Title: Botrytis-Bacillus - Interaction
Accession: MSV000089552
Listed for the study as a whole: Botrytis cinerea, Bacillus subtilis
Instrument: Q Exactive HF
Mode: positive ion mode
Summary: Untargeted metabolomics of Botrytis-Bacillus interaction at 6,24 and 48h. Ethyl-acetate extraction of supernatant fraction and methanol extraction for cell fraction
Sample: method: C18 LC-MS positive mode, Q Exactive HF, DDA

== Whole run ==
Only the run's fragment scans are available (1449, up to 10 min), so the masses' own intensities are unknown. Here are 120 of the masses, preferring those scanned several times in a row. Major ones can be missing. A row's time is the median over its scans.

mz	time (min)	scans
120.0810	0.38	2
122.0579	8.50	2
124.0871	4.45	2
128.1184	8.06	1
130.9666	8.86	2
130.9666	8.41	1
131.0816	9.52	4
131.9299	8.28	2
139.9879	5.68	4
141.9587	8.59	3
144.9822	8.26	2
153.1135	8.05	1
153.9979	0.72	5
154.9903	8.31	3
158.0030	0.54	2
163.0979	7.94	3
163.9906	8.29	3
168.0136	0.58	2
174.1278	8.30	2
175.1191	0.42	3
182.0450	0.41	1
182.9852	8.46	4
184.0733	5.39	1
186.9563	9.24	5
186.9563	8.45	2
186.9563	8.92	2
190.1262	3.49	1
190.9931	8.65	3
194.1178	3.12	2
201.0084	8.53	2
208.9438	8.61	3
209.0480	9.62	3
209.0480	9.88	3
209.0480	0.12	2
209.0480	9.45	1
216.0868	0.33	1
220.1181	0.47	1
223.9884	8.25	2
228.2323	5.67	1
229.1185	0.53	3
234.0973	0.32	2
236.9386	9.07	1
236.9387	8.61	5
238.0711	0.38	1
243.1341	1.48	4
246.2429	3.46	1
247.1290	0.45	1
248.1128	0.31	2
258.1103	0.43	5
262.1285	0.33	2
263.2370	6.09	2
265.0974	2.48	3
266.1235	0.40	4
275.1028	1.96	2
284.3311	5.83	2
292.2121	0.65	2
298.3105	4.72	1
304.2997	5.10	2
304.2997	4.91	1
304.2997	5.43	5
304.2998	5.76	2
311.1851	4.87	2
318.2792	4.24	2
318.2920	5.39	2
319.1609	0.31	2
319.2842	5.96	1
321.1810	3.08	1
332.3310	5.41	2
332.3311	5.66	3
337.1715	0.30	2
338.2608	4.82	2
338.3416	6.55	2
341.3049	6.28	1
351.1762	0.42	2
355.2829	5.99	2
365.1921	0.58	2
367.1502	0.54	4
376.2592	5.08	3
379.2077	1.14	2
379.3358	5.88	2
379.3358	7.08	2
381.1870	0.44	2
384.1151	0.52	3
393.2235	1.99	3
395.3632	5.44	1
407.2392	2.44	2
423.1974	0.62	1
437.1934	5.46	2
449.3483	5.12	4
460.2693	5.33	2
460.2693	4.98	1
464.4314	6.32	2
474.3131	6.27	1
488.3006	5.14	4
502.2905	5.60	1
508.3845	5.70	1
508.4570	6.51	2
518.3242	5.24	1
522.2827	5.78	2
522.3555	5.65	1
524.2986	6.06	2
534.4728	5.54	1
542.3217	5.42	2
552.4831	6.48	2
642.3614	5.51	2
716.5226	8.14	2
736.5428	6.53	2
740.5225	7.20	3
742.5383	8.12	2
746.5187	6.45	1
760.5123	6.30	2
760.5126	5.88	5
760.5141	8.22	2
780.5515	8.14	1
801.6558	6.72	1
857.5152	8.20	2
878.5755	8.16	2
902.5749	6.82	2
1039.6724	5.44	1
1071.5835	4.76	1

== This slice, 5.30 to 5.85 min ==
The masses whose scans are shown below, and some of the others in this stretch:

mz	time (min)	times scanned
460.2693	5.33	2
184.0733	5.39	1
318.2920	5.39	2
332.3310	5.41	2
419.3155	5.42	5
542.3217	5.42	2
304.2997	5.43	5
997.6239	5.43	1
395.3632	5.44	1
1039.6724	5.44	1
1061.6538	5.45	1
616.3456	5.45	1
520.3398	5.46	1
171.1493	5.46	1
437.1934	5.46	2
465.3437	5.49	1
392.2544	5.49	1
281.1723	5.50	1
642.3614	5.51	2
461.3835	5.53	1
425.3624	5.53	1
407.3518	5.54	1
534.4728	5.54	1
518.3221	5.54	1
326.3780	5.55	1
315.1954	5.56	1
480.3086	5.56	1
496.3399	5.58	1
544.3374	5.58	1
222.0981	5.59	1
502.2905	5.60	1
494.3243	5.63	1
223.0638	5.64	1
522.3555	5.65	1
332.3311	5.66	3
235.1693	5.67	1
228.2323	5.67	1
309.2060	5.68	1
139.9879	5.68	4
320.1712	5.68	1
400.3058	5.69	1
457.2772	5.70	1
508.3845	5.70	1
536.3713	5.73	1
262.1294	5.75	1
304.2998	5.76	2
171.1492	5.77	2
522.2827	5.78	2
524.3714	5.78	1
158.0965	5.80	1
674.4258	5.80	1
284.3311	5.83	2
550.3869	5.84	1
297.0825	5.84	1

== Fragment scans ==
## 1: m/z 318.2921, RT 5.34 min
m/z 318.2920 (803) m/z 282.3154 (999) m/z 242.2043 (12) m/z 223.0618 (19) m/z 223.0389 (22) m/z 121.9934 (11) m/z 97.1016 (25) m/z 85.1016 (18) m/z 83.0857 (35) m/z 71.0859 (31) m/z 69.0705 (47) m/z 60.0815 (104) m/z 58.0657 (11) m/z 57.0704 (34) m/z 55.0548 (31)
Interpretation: Ion formula probably C19H41ClN+. A better scan would help confirm this. Estimated probability 0.86.
Peak formulas, by exact mass:
60.0815: C3H10N+
69.0705: C5H9+
282.3154: C19H40N+ (HCl lost)
318.2920: C19H41ClN+ precursor

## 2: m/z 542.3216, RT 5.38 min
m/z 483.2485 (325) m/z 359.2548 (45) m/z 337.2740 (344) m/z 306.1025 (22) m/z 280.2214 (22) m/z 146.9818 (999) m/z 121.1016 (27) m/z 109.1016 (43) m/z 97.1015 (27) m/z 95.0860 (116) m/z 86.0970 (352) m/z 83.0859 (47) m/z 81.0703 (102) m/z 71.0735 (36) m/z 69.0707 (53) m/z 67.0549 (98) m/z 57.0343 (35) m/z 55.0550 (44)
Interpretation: Likely the lipid LPC 18:2 (C26H50NO7P, [M+Na]+). Estimated probability 0.84.
Peak formulas, by exact mass:
55.0550: C4H7+
67.0549: C5H7+
69.0707: C5H9+
81.0703: C6H9+
83.0859: C6H11+
86.0970: C5H12N+
95.0860: C7H11+
109.1016: C8H13+
146.9818: C2H5NaO4P+
337.2740: C21H37O3+
483.2485: C23H41NaO7P+ (C3H9N lost)

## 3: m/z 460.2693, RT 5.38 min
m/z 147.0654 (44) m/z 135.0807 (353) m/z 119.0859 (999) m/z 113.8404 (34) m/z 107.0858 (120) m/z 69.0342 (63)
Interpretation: Ion formula C26H38NO6+; adduct and structure open. A better scan would help confirm this. Estimated probability 0.93.
Peak formulas, by exact mass:
69.0342: C4H5O+
107.0858: C8H11+
119.0859: C9H11+
135.0807: C9H11O+
147.0654: C6H11O4+

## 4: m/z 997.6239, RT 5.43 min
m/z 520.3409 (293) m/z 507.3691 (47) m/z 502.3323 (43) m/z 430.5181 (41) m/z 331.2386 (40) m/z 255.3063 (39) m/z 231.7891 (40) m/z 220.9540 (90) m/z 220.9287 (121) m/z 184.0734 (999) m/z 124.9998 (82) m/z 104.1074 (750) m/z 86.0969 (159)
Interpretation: By mass alone: 104.1074 C5H14NO+, 86.0969 C5H12N+. Commonly read as 104.1074 (choline), though other structures fit.

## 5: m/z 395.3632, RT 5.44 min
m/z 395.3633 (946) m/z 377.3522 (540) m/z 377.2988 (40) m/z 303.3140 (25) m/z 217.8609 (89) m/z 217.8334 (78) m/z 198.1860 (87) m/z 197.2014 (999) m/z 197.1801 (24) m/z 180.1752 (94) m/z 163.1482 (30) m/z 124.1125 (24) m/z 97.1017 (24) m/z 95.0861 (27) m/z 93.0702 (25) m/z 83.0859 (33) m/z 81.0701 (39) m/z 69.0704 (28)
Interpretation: Ion formula probably C24H47N2O2+. Estimated probability 0.78.
Structure candidates for C24H46N2O2 [M+H]+, most likely first:
1,14-diazacyclohexacosane-2,15-dione, O=C1CCCCCCCCCCCNC(=O)CCCCCCCCCCCN1, p=0.35
none of these, p=0.65
Peak formulas, by exact mass:
180.1752: C12H22N+
197.2014: C12H25N2+
198.1860: C12H24NO+
395.3633: C24H47N2O2+ precursor

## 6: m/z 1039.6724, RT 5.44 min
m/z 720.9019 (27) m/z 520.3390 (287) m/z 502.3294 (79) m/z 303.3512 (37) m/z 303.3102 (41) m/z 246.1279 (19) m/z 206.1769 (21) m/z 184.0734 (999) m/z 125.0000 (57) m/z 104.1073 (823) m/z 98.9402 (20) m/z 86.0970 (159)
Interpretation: Comes out with scan 2, and the two masses fit one molecule, C26H50NO7P, as [M+Na]+ there and [2M+H]+ here. That would make the ion C52H101N2O14P2+.
Peak formulas, by exact mass:
86.0970: C5H12N+
104.1073: C5H14NO+
125.0000: C2H6O4P+
184.0734: C5H15NO4P+
502.3294: C26H49NO6P+

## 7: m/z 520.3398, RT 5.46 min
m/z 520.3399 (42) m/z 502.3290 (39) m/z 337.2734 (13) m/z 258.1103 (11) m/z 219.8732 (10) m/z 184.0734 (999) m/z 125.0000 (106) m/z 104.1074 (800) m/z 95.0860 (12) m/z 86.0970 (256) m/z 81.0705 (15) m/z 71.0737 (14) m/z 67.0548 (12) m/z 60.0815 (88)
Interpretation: Elutes with scan 2, and the two masses fit one molecule, C26H50NO7P, as [M+Na]+ there and [M+H]+ here. Fragments are those of a lysophosphatidylcholine. Mass fits LPC 18:2, C26H50NO7P, as [M+H]+.
Peak formulas, by exact mass:
60.0815: C3H10N+
86.0970: C5H12N+
104.1074: C5H14NO+
125.0000: C2H6O4P+
184.0734: C5H15NO4P+
520.3399: C26H51NO7P+ precursor

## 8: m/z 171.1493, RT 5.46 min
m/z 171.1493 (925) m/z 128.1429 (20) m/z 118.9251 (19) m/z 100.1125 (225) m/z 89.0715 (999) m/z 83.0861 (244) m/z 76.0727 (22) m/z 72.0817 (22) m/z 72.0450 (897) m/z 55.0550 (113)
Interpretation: Likely formula C9H18N2O ([M+H]+, ion C9H19N2O+). Estimated probability 0.89.
Structure candidates for C9H18N2O [M+H]+, most likely first:
3-Cyclohexyl-1,1-dimethylurea, CN(C)C(=O)NC1CCCCC1, p=0.28
none of these, p=0.72
Peak formulas, by exact mass:
55.0550: C4H7+
72.0450: C3H6NO+ (C6H13N lost)
83.0861: C6H11+ (C3H8N2O lost)
89.0715: C3H9N2O+ (C6H10 lost)
100.1125: C6H14N+ (C3H5NO lost)
171.1493: C9H19N2O+ precursor

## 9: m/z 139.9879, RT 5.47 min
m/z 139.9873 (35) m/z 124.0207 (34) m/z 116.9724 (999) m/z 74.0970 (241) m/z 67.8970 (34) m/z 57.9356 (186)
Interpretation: Reads as inorganic or metal-containing ion. Estimated probability 0.65.

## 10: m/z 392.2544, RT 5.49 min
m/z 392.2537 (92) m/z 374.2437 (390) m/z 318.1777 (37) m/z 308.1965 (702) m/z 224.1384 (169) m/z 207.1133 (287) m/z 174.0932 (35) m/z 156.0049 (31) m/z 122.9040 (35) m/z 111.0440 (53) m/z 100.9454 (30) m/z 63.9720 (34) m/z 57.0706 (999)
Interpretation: Likely formula C21H33N3O4 ([M+H]+, ion C21H34N3O4+). Estimated probability 0.75.
Structure candidates for C21H33N3O4 [M+H]+, most likely first:
CC(C)(C)C(=O)Nc1cc(NC(=O)C(C)(C)C)c(O)c(NC(=O)C(C)(C)C)c1 (in silico), p=0.19
none of these, p=0.81
Peak formulas, by exact mass:
57.0706: C4H9+
111.0440: C6H7O2+
207.1133: C11H15N2O2+
392.2537: C21H34N3O4+ precursor

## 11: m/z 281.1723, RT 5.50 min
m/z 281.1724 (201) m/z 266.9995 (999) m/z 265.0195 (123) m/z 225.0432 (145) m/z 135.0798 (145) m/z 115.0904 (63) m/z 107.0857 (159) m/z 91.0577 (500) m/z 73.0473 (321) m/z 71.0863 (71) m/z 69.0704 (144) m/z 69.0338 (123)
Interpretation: Reads as siloxane background ion. Estimated probability 0.95.

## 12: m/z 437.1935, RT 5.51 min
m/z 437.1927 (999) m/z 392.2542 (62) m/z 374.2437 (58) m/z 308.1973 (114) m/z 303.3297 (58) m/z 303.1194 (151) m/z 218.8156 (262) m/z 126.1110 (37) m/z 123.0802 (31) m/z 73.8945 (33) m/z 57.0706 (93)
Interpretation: Ion formula C24H30NaO6+; adduct and structure open. A better scan would help confirm this.

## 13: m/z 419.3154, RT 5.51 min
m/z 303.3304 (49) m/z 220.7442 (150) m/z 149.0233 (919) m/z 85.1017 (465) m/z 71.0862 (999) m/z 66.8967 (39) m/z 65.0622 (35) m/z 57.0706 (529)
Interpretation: Likely formula C26H42O4 ([M+H]+, ion C26H43O4+). Estimated probability 0.97.
Peak formulas, by exact mass:
57.0706: C4H9+
71.0862: C5H11+
85.1017: C6H13+
149.0233: C8H5O3+

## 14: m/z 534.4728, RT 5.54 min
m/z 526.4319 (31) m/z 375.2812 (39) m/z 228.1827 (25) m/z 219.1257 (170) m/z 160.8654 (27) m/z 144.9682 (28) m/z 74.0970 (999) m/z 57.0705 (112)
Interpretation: By mass alone: 74.0970 C4H12N+, 57.0705 C4H9+. Tentative formulas, best first: C30H64NO6+ 0.58.

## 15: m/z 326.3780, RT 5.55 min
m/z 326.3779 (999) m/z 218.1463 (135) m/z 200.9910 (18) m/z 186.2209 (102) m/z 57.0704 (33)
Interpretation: Ion formula probably C22H48N+.

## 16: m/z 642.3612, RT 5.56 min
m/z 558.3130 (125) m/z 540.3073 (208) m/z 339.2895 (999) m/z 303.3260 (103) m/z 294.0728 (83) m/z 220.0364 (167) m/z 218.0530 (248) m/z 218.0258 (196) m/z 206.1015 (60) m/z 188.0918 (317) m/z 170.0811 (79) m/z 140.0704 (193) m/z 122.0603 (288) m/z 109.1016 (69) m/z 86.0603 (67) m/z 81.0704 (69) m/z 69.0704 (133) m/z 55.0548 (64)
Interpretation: By mass alone: 122.0603 C7H8NO+, 109.1016 C8H13+, 86.0603 C4H8NO+, 81.0704 C6H9+, 69.0704 C5H9+, 55.0548 C4H7+.

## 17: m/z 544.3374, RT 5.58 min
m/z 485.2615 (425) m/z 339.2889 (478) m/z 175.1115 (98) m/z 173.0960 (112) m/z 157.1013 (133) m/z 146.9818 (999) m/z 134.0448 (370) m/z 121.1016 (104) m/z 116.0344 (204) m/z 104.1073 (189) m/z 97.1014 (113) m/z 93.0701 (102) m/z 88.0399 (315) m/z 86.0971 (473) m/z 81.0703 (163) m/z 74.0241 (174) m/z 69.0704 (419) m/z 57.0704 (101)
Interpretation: Likely the lipid LPC 18:1 (C26H52NO7P, [M+Na]+). Estimated probability 0.85.
Peak formulas, by exact mass:
57.0704: C4H9+
69.0704: C5H9+
74.0241: C2H4NO2+
81.0703: C6H9+
86.0971: C5H12N+
88.0399: C3H6NO2+
93.0701: C7H9+
97.1014: C7H13+
104.1073: C5H14NO+
116.0344: C4H6NO3+
121.1016: C9H13+
134.0448: C4H8NO4+
146.9818: C2H5NaO4P+
157.1013: C12H13+
173.0960: C12H13O+
175.1115: C12H15O+
339.2889: C19H40NaO3+

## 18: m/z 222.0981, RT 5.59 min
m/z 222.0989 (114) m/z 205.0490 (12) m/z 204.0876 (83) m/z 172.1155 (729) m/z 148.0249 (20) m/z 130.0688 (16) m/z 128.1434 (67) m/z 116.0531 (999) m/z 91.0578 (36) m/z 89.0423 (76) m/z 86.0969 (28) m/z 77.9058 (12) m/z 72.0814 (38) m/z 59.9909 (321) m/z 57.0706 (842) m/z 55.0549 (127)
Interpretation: [M+H]+ of C9H19NOS2; best candidate, uncertain: hydroxy N,N-dibutylcarbamodithioate, CCCCN(CCCC)C(=S)SO. Estimated probability 0.60.
Structure candidates for C9H19NOS2 [M+H]+, most likely first:
hydroxy N,N-dibutylcarbamodithioate, CCCCN(CCCC)C(=S)SO, p=0.60
none of these, p=0.40
Peak formulas, by exact mass:
55.0549: C4H7+
57.0706: C4H9+
59.9909: CH2NS+
89.0423: C4H9S+
116.0531: C5H10NS+
128.1434: C8H18N+ (CH2OS2 lost)
172.1155: C9H18NS+ (H2OS lost)
204.0876: C9H18NS2+ (H2O lost)
222.0989: C9H20NOS2+ precursor

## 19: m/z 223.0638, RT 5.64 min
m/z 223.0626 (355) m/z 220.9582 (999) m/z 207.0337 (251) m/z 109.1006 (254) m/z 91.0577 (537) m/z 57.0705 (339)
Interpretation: Reads as metal adduct ion. A better scan would help confirm this. Estimated probability 0.82.

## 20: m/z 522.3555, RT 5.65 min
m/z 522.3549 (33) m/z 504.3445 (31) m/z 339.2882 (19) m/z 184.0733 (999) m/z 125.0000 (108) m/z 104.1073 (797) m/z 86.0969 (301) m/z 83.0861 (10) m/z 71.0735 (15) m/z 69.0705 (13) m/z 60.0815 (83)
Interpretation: Elutes with scan 17, and the two masses fit one molecule, C26H52NO7P, as [M+Na]+ there and [M+H]+ here. Lipid: LPC 18:1 (C26H52NO7P, [M+H]+).
Peak formulas, by exact mass:
60.0815: C3H10N+
86.0969: C5H12N+
104.1073: C5H14NO+
125.0000: C2H6O4P+
184.0733: C5H15NO4P+
522.3549: C26H53NO7P+ precursor

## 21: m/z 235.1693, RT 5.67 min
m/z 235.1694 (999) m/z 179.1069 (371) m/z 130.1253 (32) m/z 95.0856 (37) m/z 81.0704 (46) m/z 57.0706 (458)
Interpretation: Likely 3,5-Ditert-butyl-4-hydroxybenzaldehyde, CC(C)(C)c1cc(C=O)cc(C(C)(C)C)c1O (C15H22O2, [M+H]+). Estimated probability 0.88.
Structure candidates for C15H22O2 [M+H]+, most likely first:
3,5-Ditert-butyl-4-hydroxybenzaldehyde, CC(C)(C)c1cc(C=O)cc(C(C)(C)C)c1O, p=0.88
3,5-Di-tert-butylsalicylaldehyde, CC(C)(C)c1cc(C=O)c(O)c(C(C)(C)C)c1, p=0.06
none of these, p=0.06
Peak formulas, by exact mass:
57.0706: C4H9+
81.0704: C6H9+
95.0856: C7H11+
179.1069: C11H15O2+ (C4H8 lost)
235.1694: C15H23O2+ precursor

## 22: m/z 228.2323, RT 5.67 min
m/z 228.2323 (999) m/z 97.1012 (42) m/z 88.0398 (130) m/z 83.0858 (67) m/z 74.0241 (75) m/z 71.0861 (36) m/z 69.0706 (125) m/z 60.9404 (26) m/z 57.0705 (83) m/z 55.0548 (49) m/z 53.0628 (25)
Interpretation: Ion formula C14H30NO+; adduct and structure open. Estimated probability 1.00.
Peak formulas, by exact mass:
55.0548: C4H7+
57.0705: C4H9+
69.0706: C5H9+
71.0861: C5H11+
83.0858: C6H11+
97.1012: C7H13+
228.2323: C14H30NO+ precursor

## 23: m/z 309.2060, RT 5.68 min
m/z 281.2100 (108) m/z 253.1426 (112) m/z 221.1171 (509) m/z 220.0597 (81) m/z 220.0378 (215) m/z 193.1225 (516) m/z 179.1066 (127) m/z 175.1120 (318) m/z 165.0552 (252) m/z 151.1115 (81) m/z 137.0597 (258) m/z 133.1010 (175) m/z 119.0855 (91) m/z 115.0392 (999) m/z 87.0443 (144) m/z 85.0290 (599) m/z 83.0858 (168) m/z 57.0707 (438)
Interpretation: Likely formula C18H28O4 ([M+H]+, ion C18H29O4+). Estimated probability 0.81.
Peak formulas, by exact mass:
57.0707: C4H9+
83.0858: C6H11+
85.0290: C4H5O2+
87.0443: C4H7O2+
115.0392: C5H7O3+
119.0855: C9H11+
133.1010: C10H13+
137.0597: C8H9O2+
151.1115: C10H15O+
165.0552: C9H9O3+
175.1120: C12H15O+
179.1066: C11H15O2+
193.1225: C12H17O2+
221.1171: C13H17O3+ (C5H12O lost)

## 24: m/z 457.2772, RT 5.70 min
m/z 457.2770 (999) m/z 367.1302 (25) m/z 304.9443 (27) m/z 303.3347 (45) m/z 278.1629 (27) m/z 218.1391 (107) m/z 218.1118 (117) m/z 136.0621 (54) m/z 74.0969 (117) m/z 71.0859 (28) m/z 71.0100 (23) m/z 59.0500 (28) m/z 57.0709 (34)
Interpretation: Ion formula C22H42NaO8+; adduct and structure open. This ion alone may not settle the call.

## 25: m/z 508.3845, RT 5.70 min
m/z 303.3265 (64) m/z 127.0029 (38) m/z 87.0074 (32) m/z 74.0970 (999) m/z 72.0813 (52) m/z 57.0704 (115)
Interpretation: By mass alone: 74.0970 C4H12N+, 72.0813 C4H10N+, 57.0704 C4H9+. Tentative formulas, best first: C26H54NO8+ 0.84.

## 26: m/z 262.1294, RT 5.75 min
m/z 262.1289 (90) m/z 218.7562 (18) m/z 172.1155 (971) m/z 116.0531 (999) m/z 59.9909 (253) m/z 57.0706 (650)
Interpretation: Likely formula C12H23NOS2 ([M+H]+, ion C12H24NOS2+). Estimated probability 0.85.
Structure candidates for C12H23NOS2 [M+H]+, most likely first:
CCCCN(CCCC)C(=S)SCC(C)=O (in silico), p=0.15
CCCCN(CCCC)C(=S)SCC1CO1 (in silico), p=0.03
none of these, p=0.82
Peak formulas, by exact mass:
57.0706: C4H9+
59.9909: CH2NS+
116.0531: C5H10NS+
172.1155: C9H18NS+ (C3H6OS lost)
262.1289: C12H24NOS2+ precursor

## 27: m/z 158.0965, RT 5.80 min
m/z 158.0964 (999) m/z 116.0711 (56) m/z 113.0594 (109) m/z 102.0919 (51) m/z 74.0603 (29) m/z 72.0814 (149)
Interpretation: Ion formula probably C11H12N+. Possibly formed in the source.

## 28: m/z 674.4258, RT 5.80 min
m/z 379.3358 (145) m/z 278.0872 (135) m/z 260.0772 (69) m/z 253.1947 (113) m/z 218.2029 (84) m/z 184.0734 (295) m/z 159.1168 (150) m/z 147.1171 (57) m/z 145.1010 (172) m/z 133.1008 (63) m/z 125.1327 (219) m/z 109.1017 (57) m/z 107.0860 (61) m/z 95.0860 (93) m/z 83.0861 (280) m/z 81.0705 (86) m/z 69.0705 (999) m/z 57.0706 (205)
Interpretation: By mass alone: 147.1171 C11H15+, 125.1327 C9H17+, 109.1017 C8H13+, 107.0860 C8H11+, 95.0860 C7H11+, 83.0861 C6H11+, 81.0705 C6H9+, 69.0705 C5H9+.

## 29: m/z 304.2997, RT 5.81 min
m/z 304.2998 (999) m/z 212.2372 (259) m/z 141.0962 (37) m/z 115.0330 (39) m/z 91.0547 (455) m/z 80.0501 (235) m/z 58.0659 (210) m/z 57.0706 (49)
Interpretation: [M]+ of C21H38N; a weak lead is Benzododecinium, CCCCCCCCCCCC[N+](C)(C)Cc1ccccc1 or something close to it. Estimated probability 0.69.
Peak formulas, by exact mass:
57.0706: C4H9+
58.0659: C3H8N+
80.0501: C5H6N+
91.0547: C7H7+
212.2372: C14H30N+ (C7H8 lost)
304.2998: C21H38N+ precursor

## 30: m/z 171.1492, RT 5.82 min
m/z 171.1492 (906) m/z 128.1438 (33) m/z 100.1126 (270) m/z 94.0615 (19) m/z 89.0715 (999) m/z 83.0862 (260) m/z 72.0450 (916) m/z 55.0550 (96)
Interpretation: Likely formula C9H18N2O ([M+H]+, ion C9H19N2O+). Estimated probability 0.89.
Structure candidates for C9H18N2O [M+H]+, most likely first:
3-Cyclohexyl-1,1-dimethylurea, CN(C)C(=O)NC1CCCCC1, p=0.28
none of these, p=0.72
Peak formulas, by exact mass:
55.0550: C4H7+
72.0450: C3H6NO+ (C6H13N lost)
83.0862: C6H11+ (C3H8N2O lost)
89.0715: C3H9N2O+ (C6H10 lost)
100.1126: C6H14N+ (C3H5NO lost)
171.1492: C9H19N2O+ precursor

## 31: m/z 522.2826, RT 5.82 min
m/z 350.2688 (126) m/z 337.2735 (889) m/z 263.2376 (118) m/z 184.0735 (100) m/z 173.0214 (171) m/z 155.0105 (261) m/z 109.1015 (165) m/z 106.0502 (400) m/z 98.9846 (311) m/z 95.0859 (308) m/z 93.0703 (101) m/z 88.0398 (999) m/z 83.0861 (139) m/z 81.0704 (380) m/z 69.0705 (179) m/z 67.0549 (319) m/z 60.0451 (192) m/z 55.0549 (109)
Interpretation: Tentatively the lipid LPS 18:2 (C24H44NO9P, [M+H]+). Estimated probability 0.66.
Peak formulas, by exact mass:
55.0549: C4H7+
60.0451: C2H6NO+
67.0549: C5H7+
69.0705: C5H9+
81.0704: C6H9+
83.0861: C6H11+
88.0398: C3H6NO2+
93.0703: C7H9+
95.0859: C7H11+
98.9846: H4O4P+
106.0502: C3H8NO3+
109.1015: C8H13+
155.0105: C3H8O5P+
173.0214: C3H10O6P+
184.0735: C5H15NO4P+
263.2376: C18H31O+

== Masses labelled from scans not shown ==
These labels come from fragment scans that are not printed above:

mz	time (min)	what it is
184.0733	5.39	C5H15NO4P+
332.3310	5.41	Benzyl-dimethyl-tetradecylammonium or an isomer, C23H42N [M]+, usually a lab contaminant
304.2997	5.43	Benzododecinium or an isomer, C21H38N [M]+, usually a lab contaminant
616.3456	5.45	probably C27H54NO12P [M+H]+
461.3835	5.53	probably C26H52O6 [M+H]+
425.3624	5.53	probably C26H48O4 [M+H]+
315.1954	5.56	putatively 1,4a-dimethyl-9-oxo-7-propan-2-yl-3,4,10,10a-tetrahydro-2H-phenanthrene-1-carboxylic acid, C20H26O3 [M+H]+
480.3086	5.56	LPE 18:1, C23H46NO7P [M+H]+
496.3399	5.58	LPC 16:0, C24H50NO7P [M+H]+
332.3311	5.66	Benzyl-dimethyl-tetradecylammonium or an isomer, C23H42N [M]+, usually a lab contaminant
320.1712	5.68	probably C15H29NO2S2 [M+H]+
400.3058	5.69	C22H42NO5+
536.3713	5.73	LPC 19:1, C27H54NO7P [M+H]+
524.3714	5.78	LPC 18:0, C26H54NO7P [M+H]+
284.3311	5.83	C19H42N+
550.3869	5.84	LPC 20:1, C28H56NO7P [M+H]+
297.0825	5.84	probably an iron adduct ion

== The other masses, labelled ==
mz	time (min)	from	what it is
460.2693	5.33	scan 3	probably C26H38NO6+
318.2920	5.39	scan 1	tentatively C19H41ClN+
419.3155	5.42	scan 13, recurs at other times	probably C26H42O4 [M+H]+ (perhaps background, or a peak's tail)
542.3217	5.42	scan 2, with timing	probably [M+Na]+ of the molecule that gives 520.3398 (LPC 18:2)
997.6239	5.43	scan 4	not assigned
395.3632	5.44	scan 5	tentatively C24H47N2O2+
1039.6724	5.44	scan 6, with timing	probably [2M+H]+ of the molecule that gives 520.3398 (LPC 18:2)
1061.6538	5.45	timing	probably [2M+Na]+ of the molecule that gives 520.3398 (LPC 18:2)
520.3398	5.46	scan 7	LPC 18:2, C26H50NO7P [M+H]+
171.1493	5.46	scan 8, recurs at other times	probably C9H18N2O [M+H]+ (perhaps background, or a peak's tail)
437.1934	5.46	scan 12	probably C24H30NaO6+
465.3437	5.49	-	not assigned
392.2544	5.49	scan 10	probably C21H33N3O4 [M+H]+
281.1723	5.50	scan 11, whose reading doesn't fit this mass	not assigned
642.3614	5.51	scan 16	not assigned
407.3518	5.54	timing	probably [M+H-H2O]+ of the molecule that gives 425.3624 (C26H48O4)
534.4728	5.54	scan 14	not assigned
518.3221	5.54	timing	probably [M+Na]+ of the molecule that gives 496.3399 (LPC 16:0)
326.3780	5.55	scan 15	tentatively C22H48N+
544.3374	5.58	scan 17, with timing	probably [M+Na]+ of the molecule that gives 522.3555 (LPC 18:1)
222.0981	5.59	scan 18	tentatively hydroxy N,N-dibutylcarbamodithioate, C9H19NOS2 [M+H]+, usually a lab contaminant
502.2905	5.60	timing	probably [M+Na]+ of the molecule that gives 480.3086 (LPE 18:1)
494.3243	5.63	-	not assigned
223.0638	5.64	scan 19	probably a metal adduct ion
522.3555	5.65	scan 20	LPC 18:1, C26H52NO7P [M+H]+
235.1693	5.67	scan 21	likely 3,5-Ditert-butyl-4-hydroxybenzaldehyde, C15H22O2 [M+H]+, usually a lab contaminant
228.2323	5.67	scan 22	C14H30NO+
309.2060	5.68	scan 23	probably C18H28O4 [M+H]+
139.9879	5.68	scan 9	probably an inorganic or metal-containing ion
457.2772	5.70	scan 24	probably C22H42NaO8+
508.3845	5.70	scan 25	not assigned
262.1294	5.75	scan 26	probably C12H23NOS2 [M+H]+
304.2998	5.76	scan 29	tentatively Benzododecinium or an isomer, C21H38N [M]+, usually a lab contaminant
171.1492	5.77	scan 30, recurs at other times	probably C9H18N2O [M+H]+ (perhaps background, or a peak's tail)
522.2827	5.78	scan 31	tentatively LPS 18:2, C24H44NO9P [M+H]+
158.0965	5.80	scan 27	tentatively C11H12N+
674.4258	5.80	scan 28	not assigned

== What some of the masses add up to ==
- At 5.46 min, 4 masses probably come from one molecule, LPC 18:2 (C26H50NO7P): 520.3398 [M+H]+, 542.3217 [M+Na]+, 1039.6724 [2M+H]+ and 1061.6538 [2M+Na]+.
- At 5.53 min, 2 masses probably come from one molecule, C26H48O4: 425.3624 [M+H]+ and 407.3518 [M+H-H2O]+.
- At 5.56 min, 2 masses probably come from one molecule, LPE 18:1 (C23H46NO7P): 480.3086 [M+H]+ and 502.2905 [M+Na]+.
- At 5.58 min, 2 masses probably come from one molecule, LPC 16:0 (C24H50NO7P): 496.3399 [M+H]+ and 518.3221 [M+Na]+.
- At 5.65 min, 2 masses probably come from one molecule, LPC 18:1 (C26H52NO7P): 522.3555 [M+H]+ and 544.3374 [M+Na]+.